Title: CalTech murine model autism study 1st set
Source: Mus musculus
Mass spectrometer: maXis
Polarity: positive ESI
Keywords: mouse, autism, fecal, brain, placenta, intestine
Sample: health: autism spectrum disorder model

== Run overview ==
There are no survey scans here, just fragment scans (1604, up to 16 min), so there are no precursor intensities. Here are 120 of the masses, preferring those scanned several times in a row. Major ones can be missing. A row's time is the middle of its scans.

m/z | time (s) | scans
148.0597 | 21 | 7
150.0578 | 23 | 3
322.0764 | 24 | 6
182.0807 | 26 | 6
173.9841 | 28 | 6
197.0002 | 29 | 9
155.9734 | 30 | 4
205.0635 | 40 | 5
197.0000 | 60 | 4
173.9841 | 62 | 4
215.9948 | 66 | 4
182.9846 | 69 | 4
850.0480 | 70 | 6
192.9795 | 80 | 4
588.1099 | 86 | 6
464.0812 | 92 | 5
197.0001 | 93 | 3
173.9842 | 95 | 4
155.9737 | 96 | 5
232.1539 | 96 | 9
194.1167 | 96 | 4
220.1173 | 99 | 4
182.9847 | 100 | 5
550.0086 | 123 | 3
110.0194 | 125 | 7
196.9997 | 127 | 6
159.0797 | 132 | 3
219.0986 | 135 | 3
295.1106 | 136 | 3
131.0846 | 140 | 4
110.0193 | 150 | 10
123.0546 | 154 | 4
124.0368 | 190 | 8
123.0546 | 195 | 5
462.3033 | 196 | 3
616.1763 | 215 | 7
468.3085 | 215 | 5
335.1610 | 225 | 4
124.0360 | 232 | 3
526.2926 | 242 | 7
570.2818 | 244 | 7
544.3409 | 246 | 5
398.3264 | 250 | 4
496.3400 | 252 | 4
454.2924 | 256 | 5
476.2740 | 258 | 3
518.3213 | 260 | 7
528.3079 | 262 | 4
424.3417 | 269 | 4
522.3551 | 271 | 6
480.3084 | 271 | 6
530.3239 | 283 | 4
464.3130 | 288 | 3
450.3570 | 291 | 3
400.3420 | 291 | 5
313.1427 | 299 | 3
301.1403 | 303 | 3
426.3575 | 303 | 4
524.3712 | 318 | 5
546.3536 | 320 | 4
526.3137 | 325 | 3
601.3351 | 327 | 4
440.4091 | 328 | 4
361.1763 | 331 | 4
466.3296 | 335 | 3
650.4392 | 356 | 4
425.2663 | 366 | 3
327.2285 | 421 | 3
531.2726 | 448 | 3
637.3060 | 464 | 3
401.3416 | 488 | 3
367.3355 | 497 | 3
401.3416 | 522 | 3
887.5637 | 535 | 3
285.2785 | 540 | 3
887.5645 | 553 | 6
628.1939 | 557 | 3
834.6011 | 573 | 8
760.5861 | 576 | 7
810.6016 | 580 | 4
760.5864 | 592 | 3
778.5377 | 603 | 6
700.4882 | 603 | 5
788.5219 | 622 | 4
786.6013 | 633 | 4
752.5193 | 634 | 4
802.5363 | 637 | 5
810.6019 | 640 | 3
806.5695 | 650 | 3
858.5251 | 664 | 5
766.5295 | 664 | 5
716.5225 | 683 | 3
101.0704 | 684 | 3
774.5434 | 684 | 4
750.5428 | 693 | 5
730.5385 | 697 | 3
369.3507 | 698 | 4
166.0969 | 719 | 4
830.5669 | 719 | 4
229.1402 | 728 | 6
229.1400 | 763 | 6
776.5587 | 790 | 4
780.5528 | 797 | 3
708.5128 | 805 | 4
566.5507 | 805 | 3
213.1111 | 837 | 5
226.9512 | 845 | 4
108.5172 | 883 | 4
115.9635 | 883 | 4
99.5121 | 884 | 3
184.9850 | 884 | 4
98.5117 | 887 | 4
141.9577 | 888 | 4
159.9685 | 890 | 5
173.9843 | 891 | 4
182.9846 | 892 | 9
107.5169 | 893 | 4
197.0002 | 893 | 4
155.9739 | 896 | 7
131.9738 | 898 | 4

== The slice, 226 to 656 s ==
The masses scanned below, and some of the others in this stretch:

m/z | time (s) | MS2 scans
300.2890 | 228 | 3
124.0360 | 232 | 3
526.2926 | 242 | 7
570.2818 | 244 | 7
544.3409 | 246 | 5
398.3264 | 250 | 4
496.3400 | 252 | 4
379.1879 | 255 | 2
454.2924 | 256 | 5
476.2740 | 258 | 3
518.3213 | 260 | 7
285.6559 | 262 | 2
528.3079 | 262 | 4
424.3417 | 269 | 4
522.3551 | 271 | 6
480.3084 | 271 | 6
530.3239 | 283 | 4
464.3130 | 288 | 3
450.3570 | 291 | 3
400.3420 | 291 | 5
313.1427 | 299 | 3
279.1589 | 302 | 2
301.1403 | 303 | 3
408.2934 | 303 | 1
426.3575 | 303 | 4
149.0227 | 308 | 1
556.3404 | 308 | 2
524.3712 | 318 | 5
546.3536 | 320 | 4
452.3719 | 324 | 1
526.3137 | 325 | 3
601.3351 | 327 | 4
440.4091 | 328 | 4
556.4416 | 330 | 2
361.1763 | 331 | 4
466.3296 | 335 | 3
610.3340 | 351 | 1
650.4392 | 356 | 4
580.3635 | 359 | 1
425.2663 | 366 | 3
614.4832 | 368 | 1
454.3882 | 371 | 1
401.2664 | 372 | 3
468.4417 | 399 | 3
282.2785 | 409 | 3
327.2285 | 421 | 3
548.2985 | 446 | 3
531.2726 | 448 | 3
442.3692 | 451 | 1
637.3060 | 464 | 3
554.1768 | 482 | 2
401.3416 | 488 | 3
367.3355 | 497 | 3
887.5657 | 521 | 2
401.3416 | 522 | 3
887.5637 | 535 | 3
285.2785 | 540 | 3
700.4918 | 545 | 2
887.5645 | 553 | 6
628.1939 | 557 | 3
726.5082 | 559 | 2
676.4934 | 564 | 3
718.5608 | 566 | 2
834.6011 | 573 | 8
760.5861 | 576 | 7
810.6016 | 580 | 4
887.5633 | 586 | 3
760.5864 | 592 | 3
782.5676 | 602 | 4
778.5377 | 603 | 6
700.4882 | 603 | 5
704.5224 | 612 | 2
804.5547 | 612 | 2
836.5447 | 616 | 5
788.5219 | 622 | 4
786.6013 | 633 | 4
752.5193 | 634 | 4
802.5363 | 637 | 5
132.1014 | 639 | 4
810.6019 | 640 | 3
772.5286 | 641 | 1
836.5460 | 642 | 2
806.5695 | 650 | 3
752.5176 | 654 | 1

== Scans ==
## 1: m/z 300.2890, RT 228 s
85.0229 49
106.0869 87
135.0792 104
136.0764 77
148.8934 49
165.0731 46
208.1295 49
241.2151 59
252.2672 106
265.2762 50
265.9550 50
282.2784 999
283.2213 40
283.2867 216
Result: Likely formula C18H37NO2 ([M+H]+, ion C18H38NO2+). Confidence 0.78.
Peak formulas, by exact mass:
  241.2151: C15H29O2+
  252.2672: C17H34N+
  282.2784: C18H36NO+
Chance of each structure for C18H37NO2 [M+H]+:
  3-dehydro-sphinganine, CCCCCCCCCCCCCCCC(=O)C(N)CO: 11%
  other: 89%

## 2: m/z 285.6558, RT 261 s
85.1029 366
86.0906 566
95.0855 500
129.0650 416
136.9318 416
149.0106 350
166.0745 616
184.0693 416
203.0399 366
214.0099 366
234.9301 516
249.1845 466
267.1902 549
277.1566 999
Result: No annotation.

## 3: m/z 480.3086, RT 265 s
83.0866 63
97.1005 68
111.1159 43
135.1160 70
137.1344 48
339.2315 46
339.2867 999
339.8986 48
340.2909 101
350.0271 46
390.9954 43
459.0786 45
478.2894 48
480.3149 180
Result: lysophosphatidylethanolamine; LPE 18:1; C23H46NO7P; [M+H]+.
Peak formulas, by exact mass:
  97.1005: C7H13+
  111.1159: C8H15+
  135.1160: C10H15+
  339.2867: C21H39O3+

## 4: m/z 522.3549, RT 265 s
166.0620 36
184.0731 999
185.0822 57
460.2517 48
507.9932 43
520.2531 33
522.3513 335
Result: Lipid: LPC 18:1 (C26H52NO7P, [M+H]+).
Peak formulas, by exact mass:
  184.0731: C5H15NO4P+
  522.3513: C26H53NO7P+ precursor

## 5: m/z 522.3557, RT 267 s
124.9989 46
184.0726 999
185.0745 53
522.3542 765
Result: Composition C26H53NO7P+; not identified further. Confidence 1.00.
Peak formulas, by exact mass:
  124.9989: C2H6O4P+
  184.0726: C5H15NO4P+
  522.3542: C26H53NO7P+ precursor

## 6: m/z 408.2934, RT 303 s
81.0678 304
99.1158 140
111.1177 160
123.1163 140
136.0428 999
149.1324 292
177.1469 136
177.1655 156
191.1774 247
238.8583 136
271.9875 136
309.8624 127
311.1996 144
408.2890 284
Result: By mass alone: 149.1324 C11H17+, 123.1163 C9H15+, 99.1158 C7H15+.

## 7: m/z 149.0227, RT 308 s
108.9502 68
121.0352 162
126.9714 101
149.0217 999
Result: Ion formula probably C8H5O3+. Possibly formed in the source.

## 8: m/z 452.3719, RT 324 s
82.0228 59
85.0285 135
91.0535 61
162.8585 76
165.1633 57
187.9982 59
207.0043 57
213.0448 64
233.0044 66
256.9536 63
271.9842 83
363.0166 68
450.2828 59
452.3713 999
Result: Ion formula probably C27H50NO4+. A better scan would help confirm this.

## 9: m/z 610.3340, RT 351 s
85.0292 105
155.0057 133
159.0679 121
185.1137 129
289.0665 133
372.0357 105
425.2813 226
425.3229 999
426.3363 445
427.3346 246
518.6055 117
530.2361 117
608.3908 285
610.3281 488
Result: Candidate ion formulas, none certain: C33H49NNaO8+ 0.12.

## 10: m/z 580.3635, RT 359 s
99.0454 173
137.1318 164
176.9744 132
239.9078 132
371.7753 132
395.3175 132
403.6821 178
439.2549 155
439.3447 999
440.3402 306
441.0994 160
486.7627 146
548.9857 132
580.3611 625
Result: Mass differences fit C2H8NO4P to 439.3447. By mass alone: 137.1318 C10H17+.

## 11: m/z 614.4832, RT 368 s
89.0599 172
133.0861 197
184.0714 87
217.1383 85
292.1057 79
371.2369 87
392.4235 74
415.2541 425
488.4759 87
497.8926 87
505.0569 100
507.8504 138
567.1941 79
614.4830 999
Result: Ion formula probably C31H68NO10+.

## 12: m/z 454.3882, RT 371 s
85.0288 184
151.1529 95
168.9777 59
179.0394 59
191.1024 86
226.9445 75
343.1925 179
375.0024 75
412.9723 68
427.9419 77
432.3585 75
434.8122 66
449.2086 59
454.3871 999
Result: Ion formula probably C27H52NO4+.

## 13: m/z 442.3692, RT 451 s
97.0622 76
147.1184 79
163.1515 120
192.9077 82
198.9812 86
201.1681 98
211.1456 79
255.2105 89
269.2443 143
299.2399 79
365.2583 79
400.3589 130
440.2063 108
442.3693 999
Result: Mass differences fit C2H2O to 400.3589.

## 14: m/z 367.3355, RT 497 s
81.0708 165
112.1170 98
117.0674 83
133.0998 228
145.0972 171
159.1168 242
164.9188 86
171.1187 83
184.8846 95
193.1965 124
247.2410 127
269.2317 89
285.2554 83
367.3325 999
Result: Ion formula probably C27H43+.

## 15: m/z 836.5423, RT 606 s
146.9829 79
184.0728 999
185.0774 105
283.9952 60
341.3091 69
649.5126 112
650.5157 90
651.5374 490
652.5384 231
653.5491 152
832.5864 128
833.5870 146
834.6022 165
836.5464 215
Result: Likely formula C46H78NO10P ([M+H]+, ion C46H79NO10P+). Confidence 0.96.
Peak formulas, by exact mass:
  146.9829: C4H4O4P+
  184.0728: C5H15NO4P+
  283.9952: C10H7NO7P+
  649.5126: C36H74O7P+
  653.5491: C43H73O4+
  836.5464: C46H79NO10P+ precursor

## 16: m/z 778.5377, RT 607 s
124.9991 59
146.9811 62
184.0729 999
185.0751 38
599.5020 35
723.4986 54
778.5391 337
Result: Likely formula C44H76NO8P ([M+H]+, ion C44H77NO8P+). Confidence 0.93. Class: Glycerophospholipids.
Peak formulas, by exact mass:
  124.9991: C2H6O4P+
  184.0729: C5H15NO4P+
  778.5391: C44H77NO8P+ precursor

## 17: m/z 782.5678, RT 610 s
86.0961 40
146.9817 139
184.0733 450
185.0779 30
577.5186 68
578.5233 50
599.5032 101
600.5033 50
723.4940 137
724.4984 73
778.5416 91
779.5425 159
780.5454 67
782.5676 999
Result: Composition C42H82NNaO8P+; not identified further. Confidence 0.97.
Peak formulas, by exact mass:
  86.0961: C5H12N+
  146.9817: C2H5NaO4P+
  577.5186: C37H69O4+
  599.5032: C39H67O4+
  723.4940: C39H73NaO8P+
  782.5676: C42H82NNaO8P+ precursor

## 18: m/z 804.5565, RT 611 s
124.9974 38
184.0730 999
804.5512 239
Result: Lipid: PC 38:7 (C46H78NO8P, [M+H]+).
Peak formulas, by exact mass:
  184.0730: C5H15NO4P+
  804.5512: C46H79NO8P+ precursor

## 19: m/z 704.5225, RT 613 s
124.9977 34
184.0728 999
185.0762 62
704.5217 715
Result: Lipid: PC 30:1 (C38H74NO8P, [M+H]+).
Peak formulas, by exact mass:
  184.0728: C5H15NO4P+
  704.5217: C38H75NO8P+ precursor

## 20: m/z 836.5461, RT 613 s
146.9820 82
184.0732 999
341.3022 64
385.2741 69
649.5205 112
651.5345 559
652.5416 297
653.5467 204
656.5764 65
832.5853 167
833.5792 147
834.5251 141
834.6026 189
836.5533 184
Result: Likely formula C46H78NO10P ([M+H]+, ion C46H79NO10P+). Confidence 0.96.
Peak formulas, by exact mass:
  184.0732: C5H15NO4P+
  341.3022: C21H41O3+
  651.5345: C43H71O4+
  652.5416: C39H75NO4P+
  653.5467: C43H73O4+

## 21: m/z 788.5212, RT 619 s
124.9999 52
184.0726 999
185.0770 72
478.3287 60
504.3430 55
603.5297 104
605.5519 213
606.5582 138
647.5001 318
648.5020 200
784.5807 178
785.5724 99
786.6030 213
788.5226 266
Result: Ion formula probably C45H75NO8P+. Confidence 0.86. Class: Glycerophospholipids. A better scan would help confirm this.
Peak formulas, by exact mass:
  124.9999: C2H6O4P+
  184.0726: C5H15NO4P+
  603.5297: C39H71O4+
  605.5519: C42H71NO+•
  606.5582: C42H72NO+
  647.5001: C43H67O4+
  788.5226: C45H75NO8P+ precursor

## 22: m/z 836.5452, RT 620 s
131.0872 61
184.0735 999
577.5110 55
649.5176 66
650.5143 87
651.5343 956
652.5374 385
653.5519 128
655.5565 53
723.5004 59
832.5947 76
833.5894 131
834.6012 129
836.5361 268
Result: PS 40:6, C46H78NO10P, [M+H]+; phosphatidylserine by its class-specific fragments.
Peak formulas, by exact mass:
  649.5176: C43H69O4+
  650.5143: C42H68NO4+
  651.5343: C43H71O4+
  836.5361: C46H79NO10P+ precursor

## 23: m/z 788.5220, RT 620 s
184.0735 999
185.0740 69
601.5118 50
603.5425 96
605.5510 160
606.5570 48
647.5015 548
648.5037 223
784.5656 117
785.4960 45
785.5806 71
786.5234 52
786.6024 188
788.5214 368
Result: Composition C45H75NO8P+; not identified further. Confidence 0.92.
Peak formulas, by exact mass:
  184.0735: C5H15NO4P+
  605.5510: C42H71NO+•
  647.5015: C43H67O4+
  788.5214: C45H75NO8P+ precursor

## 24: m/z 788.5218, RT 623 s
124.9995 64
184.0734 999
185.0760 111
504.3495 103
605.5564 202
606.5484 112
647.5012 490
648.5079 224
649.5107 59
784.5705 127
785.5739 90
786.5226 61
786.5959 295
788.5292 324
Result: Composition C45H75NO8P+; not identified further. Confidence 0.92. Class: Glycerophospholipids.
Peak formulas, by exact mass:
  124.9995: C2H6O4P+
  184.0734: C5H15NO4P+
  647.5012: C43H67O4+
  648.5079: C39H71NO4P+

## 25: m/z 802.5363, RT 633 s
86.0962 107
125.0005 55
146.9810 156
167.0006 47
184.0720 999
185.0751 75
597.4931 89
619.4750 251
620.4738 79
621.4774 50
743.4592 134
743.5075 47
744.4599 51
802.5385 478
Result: Composition C44H78NNaO8P+; not identified further. Confidence 0.94.
Peak formulas, by exact mass:
  86.0962: C5H12N+
  146.9810: C2H5NaO4P+
  620.4738: C35H68NNaO4P+
  743.4592: C41H69NaO8P+
  802.5385: C44H78NNaO8P+ precursor

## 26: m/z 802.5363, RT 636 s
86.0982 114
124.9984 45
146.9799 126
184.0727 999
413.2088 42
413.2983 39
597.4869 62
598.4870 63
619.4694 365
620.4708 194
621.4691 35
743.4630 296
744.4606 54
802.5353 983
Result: Composition C44H78NNaO8P+; not identified further. Confidence 0.94.
Peak formulas, by exact mass:
  597.4869: C39H65O4+
  802.5353: C44H78NNaO8P+ precursor

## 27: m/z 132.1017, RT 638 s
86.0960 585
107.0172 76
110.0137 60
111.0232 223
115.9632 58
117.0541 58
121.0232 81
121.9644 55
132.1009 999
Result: Likely formula C6H13NO2 ([M+H]+, ion C6H14NO2+). Confidence 0.95.
Peak formulas, by exact mass:
  86.0960: C5H12N+
  132.1009: C6H14NO2+ precursor
Chance of each structure for C6H13NO2 [M+H]+:
  Leucine, CC(C)CC(N)C(=O)O: 9%
  Isoleucine, CCC(C)C(N)C(=O)O: 4%
  other: 87%

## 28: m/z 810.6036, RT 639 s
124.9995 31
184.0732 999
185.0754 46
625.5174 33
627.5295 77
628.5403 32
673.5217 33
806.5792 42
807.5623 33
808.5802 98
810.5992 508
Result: Likely formula C46H84NO8P ([M+H]+, ion C46H85NO8P+). Confidence 0.91.
Peak formulas, by exact mass:
  184.0732: C5H15NO4P+
  627.5295: C41H71O4+
  810.5992: C46H85NO8P+ precursor

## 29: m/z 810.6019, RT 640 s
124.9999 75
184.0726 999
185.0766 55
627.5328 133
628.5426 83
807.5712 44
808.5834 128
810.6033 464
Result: Likely formula C46H84NO8P ([M+H]+, ion C46H85NO8P+). Confidence 0.92.
Peak formulas, by exact mass:
  124.9999: C2H6O4P+
  184.0726: C5H15NO4P+
  627.5328: C41H71O4+
  810.6033: C46H85NO8P+ precursor

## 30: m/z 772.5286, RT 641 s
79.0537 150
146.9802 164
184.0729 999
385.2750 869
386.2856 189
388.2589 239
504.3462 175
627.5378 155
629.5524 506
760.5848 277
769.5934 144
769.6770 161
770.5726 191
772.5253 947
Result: Ion formula probably C45H75NO7P+. Confidence 0.58.
Peak formulas, by exact mass:
  79.0537: C6H7+
  184.0729: C5H15NO4P+
  385.2750: C28H35N+•
  388.2589: C20H39NO4P+
  504.3462: C33H46NO3+
  629.5524: C44H71NO+•
  772.5253: C45H75NO7P+ precursor

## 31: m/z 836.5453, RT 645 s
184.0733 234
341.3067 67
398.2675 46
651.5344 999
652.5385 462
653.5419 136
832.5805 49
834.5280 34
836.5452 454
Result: PS 40:6, C46H78NO10P, [M+H]+; phosphatidylserine by its class-specific fragments.
Peak formulas, by exact mass:
  398.2675: C25H36NO3+
  651.5344: C43H71O4+
  836.5452: C46H79NO10P+ precursor

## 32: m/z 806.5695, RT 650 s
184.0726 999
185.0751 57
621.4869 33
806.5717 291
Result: Likely formula C46H80NO8P ([M+H]+, ion C46H81NO8P+). Confidence 0.92.
Peak formulas, by exact mass:
  184.0726: C5H15NO4P+
  806.5717: C46H81NO8P+ precursor

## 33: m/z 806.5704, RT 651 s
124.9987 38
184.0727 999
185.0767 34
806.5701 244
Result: PC 38:6, C46H80NO8P, [M+H]+; phosphatidylcholine by its class-specific fragments. Sum composition; the individual chains are not resolved.
Peak formulas, by exact mass:
  184.0727: C5H15NO4P+
  806.5701: C46H81NO8P+ precursor

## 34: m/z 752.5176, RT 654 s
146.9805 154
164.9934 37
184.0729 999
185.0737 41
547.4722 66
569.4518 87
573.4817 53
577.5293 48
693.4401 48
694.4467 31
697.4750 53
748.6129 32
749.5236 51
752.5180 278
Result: Composition C40H76NNaO8P+; not identified further. Confidence 0.98. Class: Glycerophospholipids.
Peak formulas, by exact mass:
  146.9805: C2H5NaO4P+
  573.4817: C35H66NaO4+
  752.5180: C40H76NNaO8P+ precursor

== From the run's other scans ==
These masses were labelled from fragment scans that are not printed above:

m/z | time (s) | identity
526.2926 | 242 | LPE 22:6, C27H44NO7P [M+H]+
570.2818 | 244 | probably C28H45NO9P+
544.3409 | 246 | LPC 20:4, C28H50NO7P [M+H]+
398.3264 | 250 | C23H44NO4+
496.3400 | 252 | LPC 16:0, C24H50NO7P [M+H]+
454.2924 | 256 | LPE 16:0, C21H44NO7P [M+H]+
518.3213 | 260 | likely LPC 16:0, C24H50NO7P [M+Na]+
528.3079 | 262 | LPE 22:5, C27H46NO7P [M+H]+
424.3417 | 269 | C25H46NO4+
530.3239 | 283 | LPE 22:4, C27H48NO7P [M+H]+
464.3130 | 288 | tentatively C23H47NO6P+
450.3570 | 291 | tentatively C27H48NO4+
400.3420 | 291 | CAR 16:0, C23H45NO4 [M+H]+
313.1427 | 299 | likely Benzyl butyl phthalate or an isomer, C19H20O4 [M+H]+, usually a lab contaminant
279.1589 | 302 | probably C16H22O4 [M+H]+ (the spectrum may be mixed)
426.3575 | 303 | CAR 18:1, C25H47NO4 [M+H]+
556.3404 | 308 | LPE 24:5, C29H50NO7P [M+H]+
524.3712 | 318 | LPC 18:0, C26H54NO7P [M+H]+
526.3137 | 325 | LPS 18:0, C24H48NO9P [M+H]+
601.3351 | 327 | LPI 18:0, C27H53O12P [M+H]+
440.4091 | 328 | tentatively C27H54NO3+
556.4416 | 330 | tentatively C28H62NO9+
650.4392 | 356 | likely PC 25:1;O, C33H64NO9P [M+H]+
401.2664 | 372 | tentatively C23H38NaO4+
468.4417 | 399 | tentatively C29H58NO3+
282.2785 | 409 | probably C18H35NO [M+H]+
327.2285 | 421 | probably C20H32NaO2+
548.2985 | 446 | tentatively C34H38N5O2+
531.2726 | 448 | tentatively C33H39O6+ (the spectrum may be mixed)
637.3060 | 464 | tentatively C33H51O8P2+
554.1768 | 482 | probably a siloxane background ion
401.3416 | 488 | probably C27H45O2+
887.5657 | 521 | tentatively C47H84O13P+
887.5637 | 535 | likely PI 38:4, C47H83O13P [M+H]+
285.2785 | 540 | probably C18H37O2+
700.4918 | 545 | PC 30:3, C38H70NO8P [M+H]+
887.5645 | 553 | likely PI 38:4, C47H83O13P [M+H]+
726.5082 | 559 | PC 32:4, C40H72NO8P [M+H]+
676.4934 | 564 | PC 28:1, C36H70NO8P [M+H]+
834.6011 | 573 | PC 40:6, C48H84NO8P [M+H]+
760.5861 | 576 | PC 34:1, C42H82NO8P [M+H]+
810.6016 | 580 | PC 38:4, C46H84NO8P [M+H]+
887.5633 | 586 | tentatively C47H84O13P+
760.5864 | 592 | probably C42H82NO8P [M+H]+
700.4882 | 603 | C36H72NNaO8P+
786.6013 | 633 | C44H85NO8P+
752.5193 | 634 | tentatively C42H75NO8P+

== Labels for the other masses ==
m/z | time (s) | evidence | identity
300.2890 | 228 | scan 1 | probably C18H37NO2 [M+H]+
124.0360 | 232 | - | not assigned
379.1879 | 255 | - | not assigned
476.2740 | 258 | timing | probably [M+Na]+ of the molecule that gives 454.2924 (LPE 16:0)
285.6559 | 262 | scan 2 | not assigned
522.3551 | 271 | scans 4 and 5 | LPC 18:1, C26H52NO7P [M+H]+
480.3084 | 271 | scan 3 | LPE 18:1, C23H46NO7P [M+H]+
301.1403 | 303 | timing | probably [M+Na]+ of the molecule that gives 279.1589 (C16H22O4)
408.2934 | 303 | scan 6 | not assigned
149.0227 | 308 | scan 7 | tentatively C8H5O3+
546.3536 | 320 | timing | probably [M+Na]+ of the molecule that gives 524.3712 (LPC 18:0)
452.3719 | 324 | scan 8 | tentatively C27H50NO4+
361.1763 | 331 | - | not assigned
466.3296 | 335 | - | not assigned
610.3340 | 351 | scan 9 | not assigned
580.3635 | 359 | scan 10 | not assigned
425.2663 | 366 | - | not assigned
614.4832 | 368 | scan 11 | tentatively C31H68NO10+
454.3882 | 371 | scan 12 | tentatively C27H52NO4+
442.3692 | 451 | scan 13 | not assigned
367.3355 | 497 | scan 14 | tentatively C27H43+
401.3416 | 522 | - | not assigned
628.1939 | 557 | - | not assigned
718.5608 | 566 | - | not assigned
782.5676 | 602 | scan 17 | C42H82NNaO8P+
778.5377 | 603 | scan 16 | probably C44H76NO8P [M+H]+
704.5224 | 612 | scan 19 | PC 30:1, C38H74NO8P [M+H]+
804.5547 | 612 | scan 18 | PC 38:7, C46H78NO8P [M+H]+
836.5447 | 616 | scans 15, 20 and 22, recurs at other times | PS 40:6, C46H78NO10P [M+H]+ (perhaps background, or a peak's tail)
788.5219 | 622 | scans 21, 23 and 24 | tentatively C45H75NO8P+
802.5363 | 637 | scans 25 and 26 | C44H78NNaO8P+
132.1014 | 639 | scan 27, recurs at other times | probably C6H13NO2 [M+H]+ (perhaps background, or a peak's tail)
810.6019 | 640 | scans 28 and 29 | probably C46H84NO8P [M+H]+
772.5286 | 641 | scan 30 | tentatively C45H75NO7P+
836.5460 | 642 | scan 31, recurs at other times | PS 40:6, C46H78NO10P [M+H]+ (perhaps background, or a peak's tail)
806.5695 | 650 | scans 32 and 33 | PC 38:6, C46H80NO8P [M+H]+
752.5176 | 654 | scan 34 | C40H76NNaO8P+

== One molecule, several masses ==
- At 256 s, 2 masses probably come from one molecule, LPE 16:0 (C21H44NO7P): 454.2924 [M+H]+ and 476.2740 [M+Na]+.
- At 302 s, 2 masses probably come from one molecule, C16H22O4: 279.1589 [M+H]+ and 301.1403 [M+Na]+.
- At 318 s, 2 masses probably come from one molecule, LPC 18:0 (C26H54NO7P): 524.3712 [M+H]+ and 546.3536 [M+Na]+.